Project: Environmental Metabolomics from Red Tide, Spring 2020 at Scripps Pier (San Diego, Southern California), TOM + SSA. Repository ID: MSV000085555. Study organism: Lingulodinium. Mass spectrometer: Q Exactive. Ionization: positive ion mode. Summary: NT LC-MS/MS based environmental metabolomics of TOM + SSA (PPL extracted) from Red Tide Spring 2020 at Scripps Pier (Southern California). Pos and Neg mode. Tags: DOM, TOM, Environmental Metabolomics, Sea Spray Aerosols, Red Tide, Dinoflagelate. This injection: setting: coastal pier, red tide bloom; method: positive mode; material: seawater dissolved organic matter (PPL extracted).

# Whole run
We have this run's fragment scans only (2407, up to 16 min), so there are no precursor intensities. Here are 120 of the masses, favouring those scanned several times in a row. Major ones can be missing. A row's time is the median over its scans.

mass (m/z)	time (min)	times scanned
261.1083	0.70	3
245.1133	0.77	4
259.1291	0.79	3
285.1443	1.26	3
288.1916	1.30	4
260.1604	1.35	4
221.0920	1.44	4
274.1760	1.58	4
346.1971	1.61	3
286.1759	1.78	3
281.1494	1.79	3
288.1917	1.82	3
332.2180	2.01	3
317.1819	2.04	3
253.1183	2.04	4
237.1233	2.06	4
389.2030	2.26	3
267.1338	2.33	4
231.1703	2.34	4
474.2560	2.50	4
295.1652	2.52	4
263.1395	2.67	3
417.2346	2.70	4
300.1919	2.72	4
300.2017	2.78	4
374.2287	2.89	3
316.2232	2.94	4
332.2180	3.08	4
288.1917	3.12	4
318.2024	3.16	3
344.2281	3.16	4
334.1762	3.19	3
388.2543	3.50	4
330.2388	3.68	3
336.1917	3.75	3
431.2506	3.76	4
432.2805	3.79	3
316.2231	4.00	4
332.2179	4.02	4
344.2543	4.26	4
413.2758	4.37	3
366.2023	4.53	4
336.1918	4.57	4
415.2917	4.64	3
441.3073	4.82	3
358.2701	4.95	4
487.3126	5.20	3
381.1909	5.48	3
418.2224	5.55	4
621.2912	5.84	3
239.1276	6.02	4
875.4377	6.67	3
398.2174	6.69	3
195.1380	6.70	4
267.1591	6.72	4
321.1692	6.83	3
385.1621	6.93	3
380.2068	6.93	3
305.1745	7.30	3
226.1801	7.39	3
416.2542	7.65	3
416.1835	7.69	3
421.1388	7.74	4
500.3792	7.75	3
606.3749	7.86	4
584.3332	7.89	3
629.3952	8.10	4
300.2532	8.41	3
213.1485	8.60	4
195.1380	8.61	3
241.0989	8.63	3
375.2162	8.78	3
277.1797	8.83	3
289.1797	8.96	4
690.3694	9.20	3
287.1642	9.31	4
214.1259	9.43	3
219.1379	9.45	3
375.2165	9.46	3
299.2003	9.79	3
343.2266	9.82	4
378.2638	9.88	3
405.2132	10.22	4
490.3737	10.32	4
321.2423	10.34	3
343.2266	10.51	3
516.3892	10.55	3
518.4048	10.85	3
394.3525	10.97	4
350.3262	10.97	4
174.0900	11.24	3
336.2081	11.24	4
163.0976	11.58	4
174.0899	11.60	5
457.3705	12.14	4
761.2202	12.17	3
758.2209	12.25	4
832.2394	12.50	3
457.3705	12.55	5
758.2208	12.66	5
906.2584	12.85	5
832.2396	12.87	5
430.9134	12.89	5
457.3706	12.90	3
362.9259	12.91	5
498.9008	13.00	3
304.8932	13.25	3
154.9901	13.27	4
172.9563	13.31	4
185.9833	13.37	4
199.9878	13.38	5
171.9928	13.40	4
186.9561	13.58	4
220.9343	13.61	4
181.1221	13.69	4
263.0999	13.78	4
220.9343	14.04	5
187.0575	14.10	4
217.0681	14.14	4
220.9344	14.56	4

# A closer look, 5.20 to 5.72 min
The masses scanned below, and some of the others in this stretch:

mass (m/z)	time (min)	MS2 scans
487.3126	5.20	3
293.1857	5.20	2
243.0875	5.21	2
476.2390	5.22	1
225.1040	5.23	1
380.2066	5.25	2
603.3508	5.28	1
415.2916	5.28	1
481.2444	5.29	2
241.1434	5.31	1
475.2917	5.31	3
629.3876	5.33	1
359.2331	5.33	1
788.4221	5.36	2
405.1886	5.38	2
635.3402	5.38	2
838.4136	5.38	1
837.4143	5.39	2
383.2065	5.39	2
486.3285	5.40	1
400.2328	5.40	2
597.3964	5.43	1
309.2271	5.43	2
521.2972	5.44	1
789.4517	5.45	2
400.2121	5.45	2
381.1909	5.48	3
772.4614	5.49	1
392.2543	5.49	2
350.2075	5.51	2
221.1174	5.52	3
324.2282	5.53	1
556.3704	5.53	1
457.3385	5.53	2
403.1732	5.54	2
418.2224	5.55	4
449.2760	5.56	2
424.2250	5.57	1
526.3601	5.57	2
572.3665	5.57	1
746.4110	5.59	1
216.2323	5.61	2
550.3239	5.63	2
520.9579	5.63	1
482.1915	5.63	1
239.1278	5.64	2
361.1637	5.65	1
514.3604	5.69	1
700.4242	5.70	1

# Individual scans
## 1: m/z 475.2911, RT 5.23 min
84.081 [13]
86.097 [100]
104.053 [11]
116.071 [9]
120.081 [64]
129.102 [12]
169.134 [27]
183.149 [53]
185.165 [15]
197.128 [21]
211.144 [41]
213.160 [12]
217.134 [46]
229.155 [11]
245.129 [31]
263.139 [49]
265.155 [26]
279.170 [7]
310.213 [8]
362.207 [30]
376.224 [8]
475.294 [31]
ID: Ion C25H39N4O5+, likely [M+H]+ of C25H38N4O5; structure open. Class: Polypeptides.
Peak assignments:
- 84.081 C5H10N+
- 86.097 C5H12N+
- 116.071 C5H10NO2+
- 120.081 C8H10N+
- 129.102 C6H13N2O+
- 169.134 C9H17N2O+
- 183.149 C10H19N2O+
- 185.165 C10H21N2O+
- 197.128 C10H17N2O2+
- 211.144 C11H19N2O2+
- 213.160 C11H21N2O2+
- 217.134 C13H17N2O+
- 229.155 C11H21N2O3+
- 245.129 C14H17N2O2+
- 263.139 C14H19N2O3+
- 265.155 C14H21N2O3+
- 310.213 C16H28N3O3+ (loss of C9H11NO2)
- 362.207 C19H28N3O4+ (loss of C6H11NO)
- 376.224 C20H30N3O4+ (loss of C5H9NO)
- 475.294 precursor
Ranked candidates for C25H38N4O5 [M+H]+:
- 0.09 CC(C)CC(N)C(=O)N1CCCC1C(=O)NC(Cc1ccccc1)C(=O)NC(C(=O)O)C(C)C (in silico)
- 0.07 CCC(C)C(N)C(=O)N1CCCC1C(=O)NC(Cc1ccccc1)C(=O)NC(C(=O)O)C(C)C (in silico)
- 0.84 something else

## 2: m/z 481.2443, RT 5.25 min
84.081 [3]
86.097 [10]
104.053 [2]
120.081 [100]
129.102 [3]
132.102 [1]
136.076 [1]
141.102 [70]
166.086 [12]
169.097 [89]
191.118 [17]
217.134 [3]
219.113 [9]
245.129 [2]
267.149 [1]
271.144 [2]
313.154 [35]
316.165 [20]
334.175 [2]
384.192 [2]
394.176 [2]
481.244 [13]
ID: Ion C26H33N4O5+, likely [M+H]+ of C26H32N4O5; structure open. Class: Polypeptides.
Peak assignments:
- 86.097 C5H12N+
- 120.081 C8H10N+
- 141.102 C7H13N2O+
- 166.086 C9H12NO2+
- 169.097 C8H13N2O2+
- 191.118 C11H15N2O+
- 219.113 C12H15N2O2+
- 313.154 C18H21N2O3+ (loss of C8H12N2O2)
- 316.165 C17H22N3O3+ (loss of C9H11NO2)
- 481.244 precursor
Ranked candidates for C26H32N4O5 [M+H]+:
- 0.22 CC(NC(=O)C1CCCN1)C(=O)NC(Cc1ccccc1)C(=O)NC(Cc1ccccc1)C(=O)O (in silico)
- 0.78 something else

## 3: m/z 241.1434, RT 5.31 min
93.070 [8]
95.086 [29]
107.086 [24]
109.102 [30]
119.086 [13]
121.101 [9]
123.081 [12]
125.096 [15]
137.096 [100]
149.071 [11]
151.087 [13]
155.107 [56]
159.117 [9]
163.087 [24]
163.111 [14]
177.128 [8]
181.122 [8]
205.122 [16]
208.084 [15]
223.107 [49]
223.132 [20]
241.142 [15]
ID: Ion C13H21O4+, likely [M+H]+ of C13H20O4; structure open.
Peak assignments:
- 93.070 C7H9+ (loss of C6H12O4)
- 95.086 C7H11+ (loss of C6H10O4)
- 107.086 C8H11+ (loss of C5H10O4)
- 109.102 C8H13+ (loss of C5H8O4)
- 119.086 C9H11+ (loss of C4H10O4)
- 121.101 C9H13+ (loss of C4H8O4)
- 123.081 C8H11O+ (loss of C5H10O3)
- 125.096 C8H13O+ (loss of C5H8O3)
- 137.096 C9H13O+ (loss of C4H8O3)
- 155.107 C9H15O2+ (loss of C4H6O2)
- 159.117 C12H15+
- 163.111 C11H15O+ (loss of C2H6O3)
- 177.128 C12H17O+ (loss of CH2O2 + H2O)
- 181.122 C11H17O2+ (loss of C2H4O2)
- 205.122 C13H17O2+ (loss of 2 H2O)
- 241.142 precursor

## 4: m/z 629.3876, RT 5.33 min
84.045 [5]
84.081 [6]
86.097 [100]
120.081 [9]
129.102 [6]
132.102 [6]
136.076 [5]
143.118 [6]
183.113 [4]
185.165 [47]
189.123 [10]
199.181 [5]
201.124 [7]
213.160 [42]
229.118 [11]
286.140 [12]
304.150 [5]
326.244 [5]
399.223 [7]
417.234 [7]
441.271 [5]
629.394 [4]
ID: Ion C29H53N6O9+, likely [M+H]+ of C29H52N6O9; structure open. Class: Carboxylic acids and derivatives.
Peak assignments:
- 84.045 C4H6NO+
- 84.081 C5H10N+
- 86.097 C5H12N+
- 120.081 C8H10N+
- 129.102 C6H13N2O+
- 132.102 C6H14NO2+
- 136.076 C8H10NO+
- 143.118 C7H15N2O+
- 183.113 C9H15N2O2+
- 185.165 C10H21N2O+
- 189.123 C8H17N2O3+
- 199.181 C11H23N2O+
- 201.124 C9H17N2O3+
- 213.160 C11H21N2O2+
- 229.118 C10H17N2O4+
- 286.140 C12H20N3O5+
- 304.150 C12H22N3O6+
- 326.244 C17H32N3O3+
- 417.234 C18H33N4O7+
- 441.271 C21H37N4O6+ (loss of C8H16N2O3)
- 629.394 precursor

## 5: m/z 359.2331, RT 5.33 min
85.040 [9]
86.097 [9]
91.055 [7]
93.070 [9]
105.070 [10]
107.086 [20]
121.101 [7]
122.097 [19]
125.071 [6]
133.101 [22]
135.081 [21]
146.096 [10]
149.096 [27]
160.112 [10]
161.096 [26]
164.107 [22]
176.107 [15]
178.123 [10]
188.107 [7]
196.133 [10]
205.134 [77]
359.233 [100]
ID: Composition C21H31N2O3+; not identified further.
Peak assignments:
- 85.040 C3H5N2O+
- 86.097 C5H12N+
- 91.055 C7H7+
- 93.070 C7H9+
- 105.070 C8H9+
- 107.086 C8H11+
- 121.101 C9H13+
- 122.097 C8H12N+
- 125.071 C6H9N2O+
- 133.101 C10H13+
- 135.081 C9H11O+
- 146.096 C10H12N+
- 149.096 C10H13O+
- 160.112 C11H14N+ (loss of C10H17NO3)
- 161.096 C11H13O+ (loss of C10H18N2O2)
- 164.107 C10H14NO+ (loss of C11H17NO2)
- 176.107 C11H14NO+ (loss of C10H17NO2)
- 178.123 C11H16NO+ (loss of C10H15NO2)
- 188.107 C12H14NO+ (loss of C9H17NO2)
- 196.133 C11H18NO2+ (loss of C10H13NO)
- 205.134 C12H17N2O+ (loss of C9H14O2)
- 359.233 precursor

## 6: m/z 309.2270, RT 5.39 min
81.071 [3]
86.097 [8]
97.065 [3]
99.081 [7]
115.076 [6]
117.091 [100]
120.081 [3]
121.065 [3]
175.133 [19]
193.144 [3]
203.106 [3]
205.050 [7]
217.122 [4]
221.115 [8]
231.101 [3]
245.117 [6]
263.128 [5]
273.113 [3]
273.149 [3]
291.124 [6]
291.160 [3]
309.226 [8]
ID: Ion C15H33O6+, likely [M+H]+ of C15H32O6; structure open.
Peak assignments:
- 99.081 C6H11O+
- 115.076 C6H11O2+
- 117.091 C6H13O2+ (loss of C9H20O4)
- 175.133 C9H19O3+ (loss of C6H14O3)
- 309.226 precursor
Ranked candidates for C15H32O6 [M+H]+:
- 0.10 PPG (5), CC(O)COC(C)COC(C)COC(C)COC(C)CO
- 0.90 something else

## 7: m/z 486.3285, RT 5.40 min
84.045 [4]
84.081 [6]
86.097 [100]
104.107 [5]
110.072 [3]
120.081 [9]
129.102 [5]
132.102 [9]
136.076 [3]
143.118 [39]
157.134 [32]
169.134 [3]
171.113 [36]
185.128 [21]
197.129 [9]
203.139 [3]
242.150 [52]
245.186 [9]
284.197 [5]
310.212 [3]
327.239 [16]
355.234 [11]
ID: Ion C23H44N5O6+, likely [M+H]+ of C23H43N5O6; structure open.
Peak assignments:
- 84.045 C4H6NO+
- 84.081 C5H10N+
- 86.097 C5H12N+
- 104.107 C5H14NO+
- 120.081 C8H10N+
- 129.102 C6H13N2O+
- 132.102 C6H14NO2+
- 143.118 C7H15N2O+
- 157.134 C8H17N2O+
- 171.113 C8H15N2O2+
- 185.128 C9H17N2O2+
- 197.129 C10H17N2O2+
- 242.150 C11H20N3O3+
- 245.186 C12H25N2O3+
- 284.197 C14H26N3O3+
- 327.239 C16H31N4O3+ (loss of C7H13NO3)
- 355.234 C17H31N4O4+ (loss of C6H13NO2)

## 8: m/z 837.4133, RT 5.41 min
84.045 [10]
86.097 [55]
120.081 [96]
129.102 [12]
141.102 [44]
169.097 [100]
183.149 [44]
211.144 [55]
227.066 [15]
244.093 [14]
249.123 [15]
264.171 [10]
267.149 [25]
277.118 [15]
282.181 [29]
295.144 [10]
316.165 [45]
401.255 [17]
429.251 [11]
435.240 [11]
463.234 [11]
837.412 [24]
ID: Ion C41H57N8O11+, likely [M+H]+ of C41H56N8O11; structure open.
Peak assignments:
- 84.045 C4H6NO+
- 86.097 C5H12N+
- 120.081 C8H10N+
- 129.102 C6H13N2O+
- 141.102 C7H13N2O+
- 169.097 C8H13N2O2+
- 183.149 C10H19N2O+
- 211.144 C11H19N2O2+
- 227.066 C9H11N2O5+
- 244.093 C9H14N3O5+
- 249.123 C13H17N2O3+
- 264.171 C14H22N3O2+
- 277.118 C14H17N2O4+
- 282.181 C14H24N3O3+
- 295.144 C18H19N2O2+
- 316.165 C17H22N3O3+
- 401.255 C22H33N4O3+
- 435.240 C25H31N4O3+
- 837.412 precursor

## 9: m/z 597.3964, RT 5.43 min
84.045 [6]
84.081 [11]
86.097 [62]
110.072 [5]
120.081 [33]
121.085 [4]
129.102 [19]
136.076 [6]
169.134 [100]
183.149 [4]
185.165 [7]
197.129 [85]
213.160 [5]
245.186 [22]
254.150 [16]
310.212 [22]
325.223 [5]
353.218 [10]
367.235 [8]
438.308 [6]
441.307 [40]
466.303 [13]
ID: Ion C29H53N6O7+, likely [M+H]+ of C29H52N6O7; structure open.
Peak assignments:
- 84.045 C4H6NO+
- 84.081 C5H10N+
- 86.097 C5H12N+
- 110.072 C5H8N3+
- 120.081 C8H10N+
- 129.102 C6H13N2O+
- 136.076 C8H10NO+
- 169.134 C9H17N2O+
- 183.149 C10H19N2O+
- 185.165 C10H21N2O+
- 197.129 C10H17N2O2+
- 213.160 C11H21N2O2+
- 245.186 C12H25N2O3+
- 254.150 C12H20N3O3+
- 310.212 C16H28N3O3+
- 325.223 C15H33O7+
- 353.218 C17H29N4O4+
- 367.235 C18H31N4O4+
- 438.308 C22H40N5O4+ (loss of C7H13NO3)
- 441.307 C22H41N4O5+ (loss of C7H12N2O2)
- 466.303 C23H40N5O5+ (loss of C6H13NO2)

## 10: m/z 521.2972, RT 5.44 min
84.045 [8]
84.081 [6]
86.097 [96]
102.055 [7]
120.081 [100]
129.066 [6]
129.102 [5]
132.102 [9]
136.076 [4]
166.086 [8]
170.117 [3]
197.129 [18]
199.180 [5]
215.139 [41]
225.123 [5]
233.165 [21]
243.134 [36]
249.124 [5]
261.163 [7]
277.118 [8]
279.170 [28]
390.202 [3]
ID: Ion C26H41N4O7+, likely [M+H]+ of C26H40N4O7; structure open.
Peak assignments:
- 84.045 C4H6NO+
- 84.081 C5H10N+
- 86.097 C5H12N+
- 102.055 C4H8NO2+
- 120.081 C8H10N+
- 129.066 C5H9N2O2+
- 129.102 C6H13N2O+
- 132.102 C6H14NO2+
- 166.086 C9H12NO2+
- 197.129 C10H17N2O2+
- 199.180 C11H23N2O+
- 215.139 C10H19N2O3+
- 225.123 C11H17N2O3+
- 233.165 C14H21N2O+
- 243.134 C11H19N2O4+
- 249.124 C13H17N2O3+
- 277.118 C14H17N2O4+
- 279.170 C15H23N2O3+

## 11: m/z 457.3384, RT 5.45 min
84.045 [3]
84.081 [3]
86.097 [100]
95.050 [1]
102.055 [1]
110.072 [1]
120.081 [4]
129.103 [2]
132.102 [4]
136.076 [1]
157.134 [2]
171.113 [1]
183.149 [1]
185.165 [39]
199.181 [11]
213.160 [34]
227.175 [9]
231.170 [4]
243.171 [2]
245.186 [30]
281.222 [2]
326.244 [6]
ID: Ion C23H45N4O5+, likely [M+H]+ of C23H44N4O5; structure open.
Peak assignments:
- 86.097 C5H12N+
- 185.165 C10H21N2O+
- 199.181 C11H23N2O+
- 213.160 C11H21N2O2+
- 227.175 C12H23N2O2+
- 231.170 C11H23N2O3+
- 245.186 C12H25N2O3+
- 326.244 C17H32N3O3+ (loss of C6H13NO2)

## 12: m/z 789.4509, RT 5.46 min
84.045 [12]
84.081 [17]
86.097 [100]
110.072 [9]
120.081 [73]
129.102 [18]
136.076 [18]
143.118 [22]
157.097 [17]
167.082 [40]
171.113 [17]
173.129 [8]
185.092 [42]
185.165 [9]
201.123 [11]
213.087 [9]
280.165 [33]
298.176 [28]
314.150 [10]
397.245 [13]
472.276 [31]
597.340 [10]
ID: Ion C38H61N8O10+, likely [M+H]+ of C38H60N8O10; structure open. Class: Polypeptides.
Peak assignments:
- 84.045 C4H6NO+
- 84.081 C5H10N+
- 86.097 C5H12N+
- 110.072 C5H8N3+
- 120.081 C8H10N+
- 129.102 C6H13N2O+
- 136.076 C8H10NO+
- 143.118 C7H15N2O+
- 157.097 C7H13N2O2+
- 167.082 C8H11N2O2+
- 171.113 C8H15N2O2+
- 173.129 C8H17N2O2+
- 185.092 C8H13N2O3+
- 185.165 C10H21N2O+
- 201.123 C9H17N2O3+
- 213.087 C9H13N2O4+
- 280.165 C14H22N3O3+
- 298.176 C14H24N3O4+
- 314.150 C17H20N3O3+

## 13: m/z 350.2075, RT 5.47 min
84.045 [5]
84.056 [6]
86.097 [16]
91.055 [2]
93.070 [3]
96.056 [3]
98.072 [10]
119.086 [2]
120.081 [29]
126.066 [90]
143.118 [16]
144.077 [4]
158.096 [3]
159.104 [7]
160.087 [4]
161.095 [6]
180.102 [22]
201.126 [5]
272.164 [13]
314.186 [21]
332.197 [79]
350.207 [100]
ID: Ion formula probably C18H28N3O4+.
Peak assignments:
- 84.045 C4H6NO+
- 84.056 C3H6N3+
- 86.097 C5H12N+
- 98.072 C4H8N3+
- 120.081 C8H10N+
- 126.066 C5H8N3O+
- 143.118 C7H15N2O+
- 144.077 C5H10N3O2+
- 180.102 C10H14NO2+ (loss of C8H14N2O2)
- 272.164 C17H22NO2+ (loss of CH6N2O2)
- 332.197 C18H26N3O3+ (loss of H2O)
- 350.207 precursor

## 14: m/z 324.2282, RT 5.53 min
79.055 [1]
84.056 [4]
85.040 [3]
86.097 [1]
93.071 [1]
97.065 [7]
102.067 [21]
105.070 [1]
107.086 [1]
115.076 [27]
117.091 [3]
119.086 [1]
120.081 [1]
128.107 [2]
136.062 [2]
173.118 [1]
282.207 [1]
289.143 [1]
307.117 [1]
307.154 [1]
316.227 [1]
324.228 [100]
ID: Ion C17H30N3O3+; neutral C17H29N3O3, RDBE 5; structure open.
Peak assignments:
- 84.056 C3H6N3+
- 85.040 C3H5N2O+
- 86.097 C5H12N+
- 97.065 C6H9O+
- 102.067 C3H8N3O+
- 115.076 C6H11O2+
- 117.091 C6H13O2+
- 120.081 C8H10N+
- 128.107 C7H14NO+ (loss of C10H16N2O2)
- 324.228 precursor

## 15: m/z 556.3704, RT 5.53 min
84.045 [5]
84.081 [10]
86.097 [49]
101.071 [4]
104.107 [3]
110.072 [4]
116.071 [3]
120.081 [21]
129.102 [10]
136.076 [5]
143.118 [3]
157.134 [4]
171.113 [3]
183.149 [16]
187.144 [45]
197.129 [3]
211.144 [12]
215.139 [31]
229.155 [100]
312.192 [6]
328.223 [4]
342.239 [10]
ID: Ion C27H50N5O7+, likely [M+H]+ of C27H49N5O7; structure open. Class: Polypeptides.
Peak assignments:
- 84.045 C4H6NO+
- 84.081 C5H10N+
- 86.097 C5H12N+
- 101.071 C4H9N2O+
- 110.072 C5H8N3+
- 120.081 C8H10N+
- 129.102 C6H13N2O+
- 136.076 C8H10NO+
- 183.149 C10H19N2O+
- 187.144 C9H19N2O2+
- 211.144 C11H19N2O2+
- 215.139 C10H19N2O3+
- 229.155 C11H21N2O3+
- 312.192 C15H26N3O4+
- 342.239 C17H32N3O4+

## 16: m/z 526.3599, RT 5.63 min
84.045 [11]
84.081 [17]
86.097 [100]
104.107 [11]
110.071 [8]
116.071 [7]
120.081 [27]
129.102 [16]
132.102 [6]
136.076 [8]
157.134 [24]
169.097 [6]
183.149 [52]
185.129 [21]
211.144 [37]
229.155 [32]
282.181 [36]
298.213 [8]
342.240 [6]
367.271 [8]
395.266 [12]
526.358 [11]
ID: Ion C26H48N5O6+, likely [M+H]+ of C26H47N5O6; structure open. Class: Polypeptides.
Peak assignments:
- 84.045 C4H6NO+
- 84.081 C5H10N+
- 86.097 C5H12N+
- 104.107 C5H14NO+
- 110.071 C5H8N3+
- 116.071 C5H10NO2+
- 120.081 C8H10N+
- 129.102 C6H13N2O+
- 132.102 C6H14NO2+
- 136.076 C8H10NO+
- 157.134 C8H17N2O+
- 169.097 C8H13N2O2+
- 183.149 C10H19N2O+
- 185.129 C9H17N2O2+
- 211.144 C11H19N2O2+
- 229.155 C11H21N2O3+
- 282.181 C14H24N3O3+
- 298.213 C15H28N3O3+
- 342.240 C17H32N3O4+ (loss of C9H16N2O2)
- 367.271 C19H35N4O3+ (loss of C7H13NO3)
- 395.266 C20H35N4O4+ (loss of C6H13NO2)
- 526.358 precursor

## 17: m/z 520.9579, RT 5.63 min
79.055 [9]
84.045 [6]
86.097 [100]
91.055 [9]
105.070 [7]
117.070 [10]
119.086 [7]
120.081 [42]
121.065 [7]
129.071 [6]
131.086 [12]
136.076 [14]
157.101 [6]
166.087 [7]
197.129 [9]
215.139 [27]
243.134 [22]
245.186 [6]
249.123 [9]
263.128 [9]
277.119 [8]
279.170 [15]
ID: Low-mass fragments fit 166.087 C9H12NO2+, 157.101 C12H13+, 136.076 C8H10NO+, 131.086 C10H11+, 129.071 C10H9+, 121.065 C8H9O+, 120.081 C8H10N+, 119.086 C9H11+, 117.070 C9H9+, 105.070 C8H9+, 91.055 C7H7+, 86.097 C5H12N+. Commonly read as 120.081 (phenylalanine immonium), 86.097 (leucine or isoleucine immonium), though other structures fit.

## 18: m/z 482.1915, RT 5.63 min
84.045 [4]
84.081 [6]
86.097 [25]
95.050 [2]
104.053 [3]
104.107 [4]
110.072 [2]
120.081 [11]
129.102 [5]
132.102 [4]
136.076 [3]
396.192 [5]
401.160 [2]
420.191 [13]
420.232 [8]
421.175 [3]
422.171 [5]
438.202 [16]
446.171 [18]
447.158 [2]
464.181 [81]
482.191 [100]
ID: Ion C25H28N3O7+, likely [M+H]+ of C25H27N3O7; structure open.

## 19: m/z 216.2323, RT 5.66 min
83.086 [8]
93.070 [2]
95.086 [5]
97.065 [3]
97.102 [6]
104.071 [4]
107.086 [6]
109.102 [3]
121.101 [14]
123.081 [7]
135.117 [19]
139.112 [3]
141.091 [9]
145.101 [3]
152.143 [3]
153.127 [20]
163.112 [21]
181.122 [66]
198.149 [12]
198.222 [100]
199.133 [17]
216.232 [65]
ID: Ion C13H30NO+, likely [M+H]+ of C13H29NO; structure open.

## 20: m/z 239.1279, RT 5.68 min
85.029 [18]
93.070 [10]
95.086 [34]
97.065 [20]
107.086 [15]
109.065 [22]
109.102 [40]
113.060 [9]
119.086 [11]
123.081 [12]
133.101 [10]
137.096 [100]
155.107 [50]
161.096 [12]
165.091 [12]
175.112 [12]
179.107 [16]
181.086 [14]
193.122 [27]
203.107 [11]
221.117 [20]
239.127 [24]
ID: Composition C13H19O4+; not identified further.
Peak assignments:
- 85.029 C4H5O2+ (loss of C9H14O2)
- 93.070 C7H9+ (loss of C6H10O4)
- 95.086 C7H11+ (loss of C6H8O4)
- 97.065 C6H9O+ (loss of C7H10O3)
- 107.086 C8H11+ (loss of C5H8O4)
- 109.065 C7H9O+ (loss of C6H10O3)
- 109.102 C8H13+ (loss of C5H6O4)
- 113.060 C6H9O2+ (loss of C7H10O2)
- 119.086 C9H11+ (loss of C4H8O4)
- 123.081 C8H11O+ (loss of C5H8O3)
- 133.101 C10H13+ (loss of C3H6O4)
- 137.096 C9H13O+ (loss of C4H6O3)
- 155.107 C9H15O2+ (loss of C4H4O2)
- 161.096 C11H13O+ (loss of C2H6O3)
- 165.091 C10H13O2+ (loss of C3H6O2)
- 175.112 C12H15O+ (loss of CH2O2 + H2O)
- 179.107 C11H15O2+ (loss of C2H4O2)
- 181.086 C10H13O3+ (loss of C3H6O)
- 193.122 C12H17O2+ (loss of CH2O2)
- 203.107 C13H15O2+ (loss of 2 H2O)
- 221.117 C13H17O3+ (loss of H2O)
- 239.127 precursor

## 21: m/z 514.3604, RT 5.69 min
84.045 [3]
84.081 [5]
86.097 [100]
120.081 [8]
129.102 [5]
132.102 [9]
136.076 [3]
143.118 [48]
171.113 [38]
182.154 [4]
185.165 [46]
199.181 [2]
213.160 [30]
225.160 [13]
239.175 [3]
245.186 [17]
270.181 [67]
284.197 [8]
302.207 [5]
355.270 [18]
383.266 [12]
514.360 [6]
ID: Ion C25H48N5O6+, likely [M+H]+ of C25H47N5O6; structure open. Class: Carboxylic acids and derivatives.
Peak assignments:
- 84.081 C5H10N+
- 86.097 C5H12N+
- 120.081 C8H10N+
- 129.102 C6H13N2O+
- 132.102 C6H14NO2+
- 143.118 C7H15N2O+
- 171.113 C8H15N2O2+
- 182.154 C11H20NO+
- 185.165 C10H21N2O+
- 213.160 C11H21N2O2+
- 225.160 C12H21N2O2+
- 245.186 C12H25N2O3+
- 270.181 C13H24N3O3+
- 284.197 C14H26N3O3+
- 302.207 C14H28N3O4+
- 355.270 C18H35N4O3+ (loss of C7H13NO3)
- 383.266 C19H35N4O4+ (loss of C6H13NO2)
- 514.360 precursor

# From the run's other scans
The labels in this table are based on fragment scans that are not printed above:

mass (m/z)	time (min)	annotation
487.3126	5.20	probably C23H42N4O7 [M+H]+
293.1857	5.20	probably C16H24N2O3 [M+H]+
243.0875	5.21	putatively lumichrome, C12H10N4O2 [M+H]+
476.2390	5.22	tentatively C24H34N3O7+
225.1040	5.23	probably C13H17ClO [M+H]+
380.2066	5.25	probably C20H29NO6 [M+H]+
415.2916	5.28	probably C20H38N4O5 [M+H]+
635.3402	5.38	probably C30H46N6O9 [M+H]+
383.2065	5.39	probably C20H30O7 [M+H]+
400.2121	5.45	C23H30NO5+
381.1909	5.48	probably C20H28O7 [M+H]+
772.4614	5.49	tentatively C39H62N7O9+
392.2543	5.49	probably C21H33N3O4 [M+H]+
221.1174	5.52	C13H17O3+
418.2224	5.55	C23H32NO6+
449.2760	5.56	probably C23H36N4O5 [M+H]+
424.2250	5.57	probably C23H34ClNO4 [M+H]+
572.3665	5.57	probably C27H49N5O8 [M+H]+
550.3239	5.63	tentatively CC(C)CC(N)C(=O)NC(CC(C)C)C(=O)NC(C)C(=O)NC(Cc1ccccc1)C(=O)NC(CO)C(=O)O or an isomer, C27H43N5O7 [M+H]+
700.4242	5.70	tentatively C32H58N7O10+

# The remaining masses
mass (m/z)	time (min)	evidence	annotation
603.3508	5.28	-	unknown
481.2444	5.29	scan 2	probably C26H32N4O5 [M+H]+
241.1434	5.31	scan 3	probably C13H20O4 [M+H]+
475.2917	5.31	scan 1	probably C25H38N4O5 [M+H]+
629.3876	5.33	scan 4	probably C29H52N6O9 [M+H]+
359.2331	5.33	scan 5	C21H31N2O3+
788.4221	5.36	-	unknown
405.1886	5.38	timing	probably [M+Na]+ of the molecule that gives 383.2065 (C20H30O7)
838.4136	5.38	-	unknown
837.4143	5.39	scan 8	probably C41H56N8O11 [M+H]+
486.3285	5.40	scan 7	probably C23H43N5O6 [M+H]+
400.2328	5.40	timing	probably [M+NH4]+ of the molecule that gives 383.2065 (C20H30O7)
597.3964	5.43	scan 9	probably C29H52N6O7 [M+H]+
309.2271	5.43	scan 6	probably C15H32O6 [M+H]+
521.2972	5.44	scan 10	probably C26H40N4O7 [M+H]+
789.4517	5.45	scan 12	probably C38H60N8O10 [M+H]+
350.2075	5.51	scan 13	tentatively C18H28N3O4+
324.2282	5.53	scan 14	C17H30N3O3+
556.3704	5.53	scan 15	probably C27H49N5O7 [M+H]+
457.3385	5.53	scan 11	probably C23H44N4O5 [M+H]+
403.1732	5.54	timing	probably [M+Na]+ of the molecule that gives 381.1909 (C20H28O7)
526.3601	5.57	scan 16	probably C26H47N5O6 [M+H]+
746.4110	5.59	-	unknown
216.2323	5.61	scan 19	probably C13H29NO [M+H]+
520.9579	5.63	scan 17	unknown
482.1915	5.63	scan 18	probably C25H27N3O7 [M+H]+
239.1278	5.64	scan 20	C13H19O4+
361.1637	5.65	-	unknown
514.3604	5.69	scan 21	probably C25H47N5O6 [M+H]+

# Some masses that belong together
- At 5.39 min, 3 masses probably come from one molecule, C20H30O7: 383.2065 [M+H]+, 405.1886 [M+Na]+ and 400.2328 [M+NH4]+.
- At 5.48 min, 2 masses probably come from one molecule, C20H28O7: 381.1909 [M+H]+ and 403.1732 [M+Na]+.